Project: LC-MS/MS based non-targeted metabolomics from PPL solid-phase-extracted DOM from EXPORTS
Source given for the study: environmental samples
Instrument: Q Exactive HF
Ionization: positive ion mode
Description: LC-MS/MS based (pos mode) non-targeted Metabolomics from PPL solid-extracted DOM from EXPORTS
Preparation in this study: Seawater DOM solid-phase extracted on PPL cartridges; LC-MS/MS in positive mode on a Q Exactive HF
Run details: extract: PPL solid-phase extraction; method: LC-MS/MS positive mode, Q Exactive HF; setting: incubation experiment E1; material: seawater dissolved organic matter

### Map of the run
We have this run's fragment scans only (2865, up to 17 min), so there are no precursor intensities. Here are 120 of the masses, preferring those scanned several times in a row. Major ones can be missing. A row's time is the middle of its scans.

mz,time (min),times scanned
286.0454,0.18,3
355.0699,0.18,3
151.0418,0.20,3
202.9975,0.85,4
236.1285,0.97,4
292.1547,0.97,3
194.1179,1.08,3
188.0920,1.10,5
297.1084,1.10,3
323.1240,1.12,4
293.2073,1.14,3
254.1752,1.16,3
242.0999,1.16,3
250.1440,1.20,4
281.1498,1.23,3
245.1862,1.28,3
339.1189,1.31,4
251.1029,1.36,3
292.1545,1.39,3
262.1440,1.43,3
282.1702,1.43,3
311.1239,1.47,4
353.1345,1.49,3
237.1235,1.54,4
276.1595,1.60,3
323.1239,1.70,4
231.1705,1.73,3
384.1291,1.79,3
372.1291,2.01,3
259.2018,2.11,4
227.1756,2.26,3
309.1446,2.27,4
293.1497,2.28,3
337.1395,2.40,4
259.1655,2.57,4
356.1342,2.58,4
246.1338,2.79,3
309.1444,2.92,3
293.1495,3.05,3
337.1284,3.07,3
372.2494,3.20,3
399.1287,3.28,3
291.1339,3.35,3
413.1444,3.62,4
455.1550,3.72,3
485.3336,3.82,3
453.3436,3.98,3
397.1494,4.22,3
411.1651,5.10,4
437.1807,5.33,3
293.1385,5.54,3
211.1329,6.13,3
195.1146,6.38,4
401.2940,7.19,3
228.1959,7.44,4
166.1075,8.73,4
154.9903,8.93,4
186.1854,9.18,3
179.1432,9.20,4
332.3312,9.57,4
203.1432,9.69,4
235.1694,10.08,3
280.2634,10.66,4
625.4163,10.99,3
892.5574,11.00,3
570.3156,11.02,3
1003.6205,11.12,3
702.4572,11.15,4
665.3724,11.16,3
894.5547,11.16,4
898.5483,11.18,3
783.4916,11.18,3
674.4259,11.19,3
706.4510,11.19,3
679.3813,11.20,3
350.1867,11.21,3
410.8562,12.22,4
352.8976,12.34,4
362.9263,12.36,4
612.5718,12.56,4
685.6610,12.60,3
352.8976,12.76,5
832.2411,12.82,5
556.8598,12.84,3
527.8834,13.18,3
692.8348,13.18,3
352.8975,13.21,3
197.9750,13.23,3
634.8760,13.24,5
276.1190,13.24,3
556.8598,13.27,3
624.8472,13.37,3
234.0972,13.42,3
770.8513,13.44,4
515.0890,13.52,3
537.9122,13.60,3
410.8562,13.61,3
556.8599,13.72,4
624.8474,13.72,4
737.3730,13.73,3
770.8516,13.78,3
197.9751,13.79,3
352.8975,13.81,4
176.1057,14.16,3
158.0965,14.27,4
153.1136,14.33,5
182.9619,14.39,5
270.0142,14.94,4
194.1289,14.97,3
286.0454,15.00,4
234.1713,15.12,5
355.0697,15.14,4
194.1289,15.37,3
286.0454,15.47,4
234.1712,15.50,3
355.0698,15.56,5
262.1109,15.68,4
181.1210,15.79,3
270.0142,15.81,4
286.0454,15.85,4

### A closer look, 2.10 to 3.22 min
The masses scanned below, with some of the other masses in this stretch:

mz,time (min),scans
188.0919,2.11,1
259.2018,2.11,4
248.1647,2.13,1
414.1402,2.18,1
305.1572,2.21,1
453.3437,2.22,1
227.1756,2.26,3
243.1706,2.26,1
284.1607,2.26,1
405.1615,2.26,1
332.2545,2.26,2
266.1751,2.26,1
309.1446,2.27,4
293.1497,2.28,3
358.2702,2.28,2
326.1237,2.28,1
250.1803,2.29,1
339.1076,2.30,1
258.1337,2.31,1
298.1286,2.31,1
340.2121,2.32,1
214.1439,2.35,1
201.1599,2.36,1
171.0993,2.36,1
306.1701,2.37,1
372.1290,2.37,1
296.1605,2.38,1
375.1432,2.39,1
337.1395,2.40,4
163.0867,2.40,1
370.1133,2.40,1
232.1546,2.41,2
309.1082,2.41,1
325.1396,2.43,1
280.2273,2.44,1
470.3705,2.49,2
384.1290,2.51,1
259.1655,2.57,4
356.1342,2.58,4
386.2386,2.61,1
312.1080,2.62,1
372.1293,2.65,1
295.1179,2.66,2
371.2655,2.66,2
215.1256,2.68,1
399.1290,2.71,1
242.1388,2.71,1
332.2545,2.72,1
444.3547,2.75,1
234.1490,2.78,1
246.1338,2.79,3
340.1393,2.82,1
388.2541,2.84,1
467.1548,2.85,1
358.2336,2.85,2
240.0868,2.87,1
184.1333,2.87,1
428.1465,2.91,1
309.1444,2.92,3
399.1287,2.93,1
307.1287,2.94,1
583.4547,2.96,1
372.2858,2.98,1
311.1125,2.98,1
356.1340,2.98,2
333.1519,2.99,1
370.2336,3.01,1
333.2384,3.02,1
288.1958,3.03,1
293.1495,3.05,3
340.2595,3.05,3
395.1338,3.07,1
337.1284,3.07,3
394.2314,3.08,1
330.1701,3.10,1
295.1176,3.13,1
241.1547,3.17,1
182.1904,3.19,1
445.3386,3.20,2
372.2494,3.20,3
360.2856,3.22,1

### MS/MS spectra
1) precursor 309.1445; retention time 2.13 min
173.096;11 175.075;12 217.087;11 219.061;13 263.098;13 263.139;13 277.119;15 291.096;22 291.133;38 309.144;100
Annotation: Ion C15H21N2O5+, likely [M+H]+ of C15H20N2O5; structure open.
Peak formulas, by exact mass:
m/z 173.096 C12H13O+ (C3H8N2O4 lost)
m/z 217.087 C13H13O3+ (C2H8N2O2 lost)
m/z 263.139 C14H19N2O3+ (CH2O2 lost)
m/z 277.119 C14H17N2O4+ (CH4O lost)
m/z 309.144 precursor

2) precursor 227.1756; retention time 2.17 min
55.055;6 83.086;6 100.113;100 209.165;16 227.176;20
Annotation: Ion formula C12H23N2O2+; adduct and structure open.
Peak formulas, by exact mass:
m/z 55.055 C4H7+ (C8H16N2O2 lost)
m/z 83.086 C6H11+ (C6H12N2O2 lost)
m/z 100.113 C6H14N+ (C6H9NO2 lost)
m/z 209.165 C12H21N2O+ (H2O lost)
m/z 227.176 precursor

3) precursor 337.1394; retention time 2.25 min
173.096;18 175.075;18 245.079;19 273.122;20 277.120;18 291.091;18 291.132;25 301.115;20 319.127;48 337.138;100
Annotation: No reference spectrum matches. No confident formula. Neutral losses: C2H4O2 to 277.120.

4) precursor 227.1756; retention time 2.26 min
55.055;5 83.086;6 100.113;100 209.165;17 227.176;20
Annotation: Ion formula C12H23N2O2+; adduct and structure open.
Peak formulas, by exact mass:
m/z 55.055 C4H7+ (C8H16N2O2 lost)
m/z 83.086 C6H11+ (C6H12N2O2 lost)
m/z 100.113 C6H14N+ (C6H9NO2 lost)
m/z 209.165 C12H21N2O+ (H2O lost)
m/z 227.176 precursor

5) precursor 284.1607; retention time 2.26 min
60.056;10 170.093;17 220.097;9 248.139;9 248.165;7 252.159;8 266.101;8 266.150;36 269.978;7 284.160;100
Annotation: Tentative composition C13H22N3O4+. Another ion of the same compound would help confirm this.

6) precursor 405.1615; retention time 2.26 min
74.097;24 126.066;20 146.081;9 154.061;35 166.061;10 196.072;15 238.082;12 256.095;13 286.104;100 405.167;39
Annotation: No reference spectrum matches. No confident formula. Small ions: 166.061 C7H8N3O2+, 146.081 C6H12NO3+, 126.066 C5H8N3O+, 74.097 C4H12N+.

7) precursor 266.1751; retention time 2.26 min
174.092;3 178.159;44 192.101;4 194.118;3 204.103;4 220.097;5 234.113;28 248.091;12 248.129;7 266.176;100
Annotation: Ion formula C15H24NO3+; adduct and structure open.

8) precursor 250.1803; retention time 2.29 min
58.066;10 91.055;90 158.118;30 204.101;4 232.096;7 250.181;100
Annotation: Ion C15H24NO2+, likely [M]+ of C15H24NO2; structure open.
Peak formulas, by exact mass:
m/z 58.066 C3H8N+ (C12H16O2 lost)
m/z 91.055 C7H7+ (C8H17NO2 lost)
m/z 158.118 C8H16NO2+ (C7H8 lost)
m/z 250.181 precursor
Ranked candidates:
C[N+](C)(CCCCCC(=O)O)Cc1ccccc1 as [M]+ (in silico) (0.21)
8-(benzylamino)octanoic acid, O=C(O)CCCCCCCNCc1ccccc1 as [M+H]+ (0.03)
other (0.76)

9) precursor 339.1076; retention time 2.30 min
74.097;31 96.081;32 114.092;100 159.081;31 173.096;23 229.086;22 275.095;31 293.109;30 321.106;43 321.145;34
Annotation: Ion formula C16H19O8+; adduct and structure open. This scan alone may not settle the call.

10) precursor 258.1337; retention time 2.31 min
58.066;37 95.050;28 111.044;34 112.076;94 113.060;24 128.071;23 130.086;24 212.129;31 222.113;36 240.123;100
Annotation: Ion formula C12H20NO5+; adduct and structure open.
Peak formulas, by exact mass:
m/z 58.066 C3H8N+
m/z 95.050 C6H7O+ (C6H13NO4 lost)
m/z 111.044 C6H7O2+ (C6H13NO3 lost)
m/z 112.076 C6H10NO+ (C6H10O4 lost)
m/z 113.060 C6H9O2+ (C6H11NO3 lost)
m/z 128.071 C6H10NO2+ (C6H10O3 lost)
m/z 130.086 C6H12NO2+ (C6H8O3 lost)
m/z 212.129 C11H18NO3+ (CH2O2 lost)
m/z 222.113 C12H16NO3+ (2 H2O lost)
m/z 240.123 C12H18NO4+ (H2O lost)

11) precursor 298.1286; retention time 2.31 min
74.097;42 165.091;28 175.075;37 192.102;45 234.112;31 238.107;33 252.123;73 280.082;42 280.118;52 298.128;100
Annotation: Ion C14H20NO6+, likely [M+H]+ of C14H19NO6; structure open.
Peak formulas, by exact mass:
m/z 74.097 C4H12N+
m/z 165.091 C10H13O2+ (C4H7NO4 lost)
m/z 175.075 C11H11O2+ (C3H9NO4 lost)
m/z 192.102 C11H14NO2+ (C3H6O4 lost)
m/z 234.112 C13H16NO3+ (CH2O2 + H2O lost)
m/z 280.118 C14H18NO5+ (H2O lost)
m/z 298.128 precursor

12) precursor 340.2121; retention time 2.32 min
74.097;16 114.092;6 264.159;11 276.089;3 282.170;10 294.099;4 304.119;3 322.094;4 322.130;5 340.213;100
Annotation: Tentative composition C18H30NO5+.
Peak formulas, by exact mass:
m/z 74.097 C4H12N+
m/z 114.092 C6H12NO+
m/z 282.170 C15H24NO4+ (C3H6O lost)
m/z 340.213 precursor

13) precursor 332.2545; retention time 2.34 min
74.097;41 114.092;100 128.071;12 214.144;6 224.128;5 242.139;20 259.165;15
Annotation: Tentative composition C16H34N3O4+.
Peak formulas, by exact mass:
m/z 74.097 C4H12N+
m/z 114.092 C6H12NO+
m/z 128.071 C6H10NO2+
m/z 214.144 C11H20NO3+ (C5H14N2O lost)
m/z 259.165 C12H23N2O4+ (C4H11N lost)

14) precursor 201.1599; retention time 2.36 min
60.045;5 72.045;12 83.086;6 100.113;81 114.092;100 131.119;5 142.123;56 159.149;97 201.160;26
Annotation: Tentatively N,n'-diacetyl-1,6-diaminohexane, CC(=O)NCCCCCCNC(C)=O (C10H20N2O2, [M+H]+). Likely class: Carboxylic acids and derivatives.
Peak formulas, by exact mass:
m/z 60.045 C2H6NO+ (C8H15NO lost)
m/z 72.045 C3H6NO+ (C7H15NO lost)
m/z 83.086 C6H11+ (C4H10N2O2 lost)
m/z 100.113 C6H14N+ (C4H7NO2 lost)
m/z 114.092 C6H12NO+ (C4H9NO lost)
m/z 131.119 C6H15N2O+ (C4H6O lost)
m/z 142.123 C8H16NO+ (C2H5NO lost)
m/z 159.149 C8H19N2O+ (C2H2O lost)
m/z 201.160 precursor
Ranked candidates for C10H20N2O2 [M+H]+:
N,n'-diacetyl-1,6-diaminohexane, CC(=O)NCCCCCCNC(C)=O (0.59)
other (0.41)

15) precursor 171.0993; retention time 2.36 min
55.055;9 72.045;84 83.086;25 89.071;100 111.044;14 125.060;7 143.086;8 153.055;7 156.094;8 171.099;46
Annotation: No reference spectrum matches. No confident formula. Small ions: 125.060 C7H9O2+, 111.044 C6H7O2+.

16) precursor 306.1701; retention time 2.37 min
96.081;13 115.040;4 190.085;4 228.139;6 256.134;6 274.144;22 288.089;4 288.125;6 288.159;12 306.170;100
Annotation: Ion C17H24NO4+, likely [M+H]+ of C17H23NO4; structure open. This scan alone may not settle the call.
Peak formulas, by exact mass:
m/z 96.081 C6H10N+
m/z 115.040 C5H7O3+ (C12H17NO lost)
m/z 228.139 C15H18NO+ (C2H6O3 lost)
m/z 256.134 C16H18NO2+
m/z 274.144 C16H20NO3+ (CH4O lost)
m/z 288.159 C17H22NO3+ (H2O lost)
m/z 306.170 precursor
Ranked candidates for C17H23NO4 [M+H]+:
COC1CC=C2CCN3CCCC4(O)COC(=O)C=C4C23C1 (0.38)
COC1CC=C2CCN3CCCC4(CO)OC(=O)C=C4C23C1 (0.06)
COC(=O)C1=CC2CC(O)C3(O)CCCN4CCCC23C4=C1 (in silico) (0.03)
other (0.53)

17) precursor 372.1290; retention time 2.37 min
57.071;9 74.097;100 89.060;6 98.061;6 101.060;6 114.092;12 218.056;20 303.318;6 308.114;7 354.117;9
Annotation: Tentative composition C16H22NO9+.
Peak formulas, by exact mass:
m/z 57.071 C4H9+
m/z 74.097 C4H12N+
m/z 89.060 C4H9O2+
m/z 98.061 C5H8NO+
m/z 101.060 C5H9O2+
m/z 114.092 C6H12NO+
m/z 308.114 C15H18NO6+ (CH2O2 + H2O lost)

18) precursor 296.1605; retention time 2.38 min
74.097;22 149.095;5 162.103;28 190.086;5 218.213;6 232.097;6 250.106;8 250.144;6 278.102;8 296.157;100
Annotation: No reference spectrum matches. Candidate ion formulas, none certain: C14H22N3O4+, score 0.27. Small ions: 162.103 C9H12N3+, 74.097 C4H12N+.

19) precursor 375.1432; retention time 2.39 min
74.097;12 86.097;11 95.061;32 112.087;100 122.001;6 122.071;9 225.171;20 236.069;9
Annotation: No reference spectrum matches. No confident formula. Small ions: 122.071 C6H8N3+, 112.087 C5H10N3+, 95.061 C5H7N2+, 86.097 C5H12N+, 74.097 C4H12N+.

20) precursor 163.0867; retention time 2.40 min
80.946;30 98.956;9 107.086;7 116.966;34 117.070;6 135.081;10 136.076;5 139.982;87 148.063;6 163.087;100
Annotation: Tentative composition C9H11N2O+. Some main peaks are unassigned, so the spectrum may be mixed.

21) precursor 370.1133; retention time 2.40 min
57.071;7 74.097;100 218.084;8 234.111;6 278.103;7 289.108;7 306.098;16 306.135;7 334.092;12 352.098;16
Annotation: Tentative composition C16H20NO9+.
Peak formulas, by exact mass:
m/z 57.071 C4H9+
m/z 74.097 C4H12N+
m/z 278.103 C14H16NO5+ (C2H4O4 lost)
m/z 306.098 C15H16NO6+ (CH2O2 + H2O lost)

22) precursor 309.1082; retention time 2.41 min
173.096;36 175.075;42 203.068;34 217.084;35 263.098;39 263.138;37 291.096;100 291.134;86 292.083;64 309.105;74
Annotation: Ion C14H17N2O6+, likely [M+H]+ of C14H16N2O6; structure open. This scan alone may not settle the call.
Peak formulas, by exact mass:
m/z 173.096 C12H13O+ (C2H4N2O5 lost)
m/z 175.075 C11H11O2+ (C3H6N2O4 lost)
m/z 292.083 C14H14NO6+ (NH3 lost)

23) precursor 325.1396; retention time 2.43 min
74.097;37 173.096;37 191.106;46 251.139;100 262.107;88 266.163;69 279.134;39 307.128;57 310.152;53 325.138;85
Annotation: Tentative composition C15H21N2O6+.
Peak formulas, by exact mass:
m/z 74.097 C4H12N+
m/z 173.096 C12H13O+ (C3H8N2O5 lost)
m/z 191.106 C12H15O2+ (C3H6N2O4 lost)
m/z 251.139 C13H19N2O3+ (C2H2O3 lost)
m/z 279.134 C14H19N2O4+ (CH2O2 lost)
m/z 325.138 precursor

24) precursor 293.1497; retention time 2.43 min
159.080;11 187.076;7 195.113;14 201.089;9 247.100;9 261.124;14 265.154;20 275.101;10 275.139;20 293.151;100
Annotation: Ion formula C15H21N2O4+; adduct and structure open.
Peak formulas, by exact mass:
m/z 159.080 C11H11O+ (C4H10N2O3 lost)
m/z 187.076 C12H11O2+ (C3H10N2O2 lost)
m/z 195.113 C10H15N2O2+ (C5H6O2 lost)
m/z 261.124 C14H17N2O3+ (CH4O lost)
m/z 293.151 precursor
Ranked candidates for C15H20N2O4 [M+H]+:
Epiderstatin, CC1CC(C)C(O)=NC1=CC(=O)CC1CC(=O)N=C(O)C1 (0.19)
Bripiodionen, CC(C)C1OC(=C2C(=O)C(CC(N)=O)N=C2O)C=CC1C (0.08)
other (0.73)

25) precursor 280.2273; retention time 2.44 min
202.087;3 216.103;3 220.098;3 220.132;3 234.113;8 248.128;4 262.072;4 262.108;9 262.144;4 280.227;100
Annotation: Tentative composition C17H30NO2+. The call may need more than this one scan.

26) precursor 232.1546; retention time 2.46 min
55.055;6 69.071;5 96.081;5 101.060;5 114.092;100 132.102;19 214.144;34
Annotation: Ion formula C11H22NO4+; adduct and structure open.
Peak formulas, by exact mass:
m/z 55.055 C4H7+ (C7H15NO4 lost)
m/z 69.071 C5H9+ (C6H13NO4 lost)
m/z 96.081 C6H10N+ (C5H12O4 lost)
m/z 101.060 C5H9O2+ (C6H13NO2 lost)
m/z 114.092 C6H12NO+ (C5H10O3 lost)
m/z 132.102 C6H14NO2+ (C5H8O2 lost)
m/z 214.144 C11H20NO3+ (H2O lost)

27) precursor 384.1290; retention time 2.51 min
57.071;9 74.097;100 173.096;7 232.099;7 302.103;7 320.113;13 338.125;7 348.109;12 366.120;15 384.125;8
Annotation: Ion C17H22NO9+, likely [M+H]+ of C17H21NO9; structure open.
Peak formulas, by exact mass:
m/z 57.071 C4H9+
m/z 74.097 C4H12N+
m/z 173.096 C12H13O+
m/z 302.103 C16H16NO5+
m/z 338.125 C16H20NO7+ (CH2O2 lost)
m/z 348.109 C17H18NO7+ (2 H2O lost)
m/z 366.120 C17H20NO8+ (H2O lost)

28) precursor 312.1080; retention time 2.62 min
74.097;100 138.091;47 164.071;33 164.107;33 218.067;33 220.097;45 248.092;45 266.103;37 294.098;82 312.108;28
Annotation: Ion C14H18NO7+, likely [M+H]+ of C14H17NO7; structure open.
Peak formulas, by exact mass:
m/z 74.097 C4H12N+
m/z 138.091 C8H12NO+ (C6H6O6 lost)
m/z 164.071 C9H10NO2+ (C5H8O5 lost)
m/z 164.107 C10H14NO+ (C4H4O6 lost)
m/z 218.067 C8H12NO6+ (C6H6O lost)
m/z 220.097 C12H14NO3+ (C2H4O4 lost)
m/z 248.092 C13H14NO4+ (CH2O2 + H2O lost)
m/z 266.103 C13H16NO5+ (CH2O2 lost)
m/z 294.098 C14H16NO6+ (H2O lost)
m/z 312.108 precursor

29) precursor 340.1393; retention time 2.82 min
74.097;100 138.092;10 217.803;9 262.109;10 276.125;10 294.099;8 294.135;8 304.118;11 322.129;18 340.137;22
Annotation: Ion C16H22NO7+, likely [M+H]+ of C16H21NO7; structure open.
Peak formulas, by exact mass:
m/z 74.097 C4H12N+
m/z 138.092 C8H12NO+
m/z 262.109 C14H16NO4+ (C2H6O3 lost)
m/z 276.125 C15H18NO4+ (CH2O2 + H2O lost)
m/z 294.099 C14H16NO6+ (C2H6O lost)
m/z 294.135 C15H20NO5+ (CH2O2 lost)
m/z 304.118 C16H18NO5+ (2 H2O lost)
m/z 322.129 C16H20NO6+ (H2O lost)
m/z 340.137 precursor

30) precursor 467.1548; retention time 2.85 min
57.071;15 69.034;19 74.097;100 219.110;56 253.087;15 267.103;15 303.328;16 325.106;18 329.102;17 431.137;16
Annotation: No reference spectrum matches. No confident formula. Small ions: 74.097 C4H12N+.

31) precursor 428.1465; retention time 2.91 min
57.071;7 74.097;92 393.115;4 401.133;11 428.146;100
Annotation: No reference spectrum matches. Candidate ion formulas, none certain: C22H26N3O2S2+, score 0.54. If right, neutral C22H25N3O2S2, [M+H]+. If C22H26N3O2S2+: peaks explained: 74.097 C4H12N+, 57.071 C4H9+.

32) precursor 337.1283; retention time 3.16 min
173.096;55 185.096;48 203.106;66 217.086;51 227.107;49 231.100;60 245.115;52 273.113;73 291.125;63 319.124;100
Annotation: Ion C17H21O7+, likely [M+H]+ of C17H20O7; structure open.
Peak formulas, by exact mass:
m/z 173.096 C12H13O+ (C5H8O6 lost)
m/z 185.096 C13H13O+ (C4H8O6 lost)
m/z 217.086 C13H13O3+ (C4H8O4 lost)
m/z 227.107 C15H15O2+ (C2H6O5 lost)
m/z 273.113 C16H17O4+ (CH2O2 + H2O lost)
Ranked candidates for C17H20O7 [M+H]+:
3-epi-Dihydroscandenolide, CC(=O)OC1CC2OC2(C)CC2OC(=O)C(C)C2C2C=C1C(=O)O2 (0.15)
other (0.85)

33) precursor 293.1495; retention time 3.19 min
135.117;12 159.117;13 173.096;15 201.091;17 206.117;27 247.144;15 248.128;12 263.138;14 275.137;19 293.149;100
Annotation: Tentative composition C15H21N2O4+. This scan alone may not settle the call.
Peak formulas, by exact mass:
m/z 135.117 C10H15+ (C5H6N2O4 lost)
m/z 159.117 C12H15+ (C3H6N2O4 lost)
m/z 173.096 C12H13O+ (C3H8N2O3 lost)
m/z 201.091 C13H13O2+ (C2H8N2O2 lost)
m/z 206.117 C12H16NO2+ (C3H5NO2 lost)
m/z 248.128 C14H18NO3+ (CH3NO lost)
m/z 293.149 precursor

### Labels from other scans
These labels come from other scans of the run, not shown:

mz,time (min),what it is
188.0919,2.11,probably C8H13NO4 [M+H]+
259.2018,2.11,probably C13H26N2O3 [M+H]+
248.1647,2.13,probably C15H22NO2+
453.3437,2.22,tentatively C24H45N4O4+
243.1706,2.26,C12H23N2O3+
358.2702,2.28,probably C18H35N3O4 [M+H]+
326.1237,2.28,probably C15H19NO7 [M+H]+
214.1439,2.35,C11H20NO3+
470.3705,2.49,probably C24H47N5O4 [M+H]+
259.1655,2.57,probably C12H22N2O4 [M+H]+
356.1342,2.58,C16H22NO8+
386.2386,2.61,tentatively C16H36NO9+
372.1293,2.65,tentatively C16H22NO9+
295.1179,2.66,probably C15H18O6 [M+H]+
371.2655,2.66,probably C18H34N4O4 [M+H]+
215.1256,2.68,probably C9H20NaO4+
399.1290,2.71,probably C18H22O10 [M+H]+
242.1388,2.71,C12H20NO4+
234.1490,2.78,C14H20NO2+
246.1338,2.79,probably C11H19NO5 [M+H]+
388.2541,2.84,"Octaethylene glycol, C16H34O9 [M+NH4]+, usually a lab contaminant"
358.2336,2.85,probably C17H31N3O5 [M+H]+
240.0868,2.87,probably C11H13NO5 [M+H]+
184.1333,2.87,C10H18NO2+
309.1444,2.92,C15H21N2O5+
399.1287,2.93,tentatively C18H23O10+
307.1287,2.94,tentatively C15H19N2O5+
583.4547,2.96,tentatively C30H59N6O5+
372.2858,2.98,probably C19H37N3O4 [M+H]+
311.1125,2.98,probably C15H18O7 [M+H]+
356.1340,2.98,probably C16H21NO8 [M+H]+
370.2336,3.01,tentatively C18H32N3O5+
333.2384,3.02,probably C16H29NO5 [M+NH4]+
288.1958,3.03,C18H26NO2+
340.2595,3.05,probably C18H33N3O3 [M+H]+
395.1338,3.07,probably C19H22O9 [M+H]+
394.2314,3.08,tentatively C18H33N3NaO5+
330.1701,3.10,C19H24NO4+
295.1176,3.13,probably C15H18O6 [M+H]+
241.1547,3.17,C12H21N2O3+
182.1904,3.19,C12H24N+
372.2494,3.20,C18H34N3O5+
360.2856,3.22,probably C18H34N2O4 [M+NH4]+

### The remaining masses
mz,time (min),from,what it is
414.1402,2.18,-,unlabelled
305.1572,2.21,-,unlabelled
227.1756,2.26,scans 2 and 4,C12H23N2O2+
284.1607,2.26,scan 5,tentatively C13H22N3O4+
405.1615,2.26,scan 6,unlabelled
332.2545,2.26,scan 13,tentatively C16H34N3O4+
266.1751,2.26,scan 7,probably C15H24NO3+
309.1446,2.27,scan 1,probably C15H20N2O5 [M+H]+
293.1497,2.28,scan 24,C15H21N2O4+
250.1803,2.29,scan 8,probably C15H24NO2 [M]+
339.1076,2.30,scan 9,probably C16H19O8+
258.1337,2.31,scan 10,C12H20NO5+
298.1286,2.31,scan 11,probably C14H19NO6 [M+H]+
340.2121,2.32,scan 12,tentatively C18H30NO5+
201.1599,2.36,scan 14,"tentatively N,n'-diacetyl-1,6-diaminohexane, C10H20N2O2 [M+H]+"
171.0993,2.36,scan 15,unlabelled
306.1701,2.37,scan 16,probably C17H23NO4 [M+H]+
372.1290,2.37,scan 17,tentatively C16H22NO9+
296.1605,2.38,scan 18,unlabelled
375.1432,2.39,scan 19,unlabelled
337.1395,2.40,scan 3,unlabelled
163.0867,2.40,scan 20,tentatively C9H11N2O+ (the spectrum may be mixed)
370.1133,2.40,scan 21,tentatively C16H20NO9+
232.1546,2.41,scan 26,C11H22NO4+
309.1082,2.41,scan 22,probably C14H16N2O6 [M+H]+
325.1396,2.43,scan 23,tentatively C15H21N2O6+
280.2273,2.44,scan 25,tentatively C17H30NO2+
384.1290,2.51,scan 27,probably C17H21NO9 [M+H]+
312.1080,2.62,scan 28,probably C14H17NO7 [M+H]+
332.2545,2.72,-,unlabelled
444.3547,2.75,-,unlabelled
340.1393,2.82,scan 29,probably C16H21NO7 [M+H]+
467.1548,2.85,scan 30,unlabelled
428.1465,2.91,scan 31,unlabelled
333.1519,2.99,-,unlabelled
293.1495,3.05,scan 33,tentatively C15H21N2O4+
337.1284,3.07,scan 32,probably C17H20O7 [M+H]+
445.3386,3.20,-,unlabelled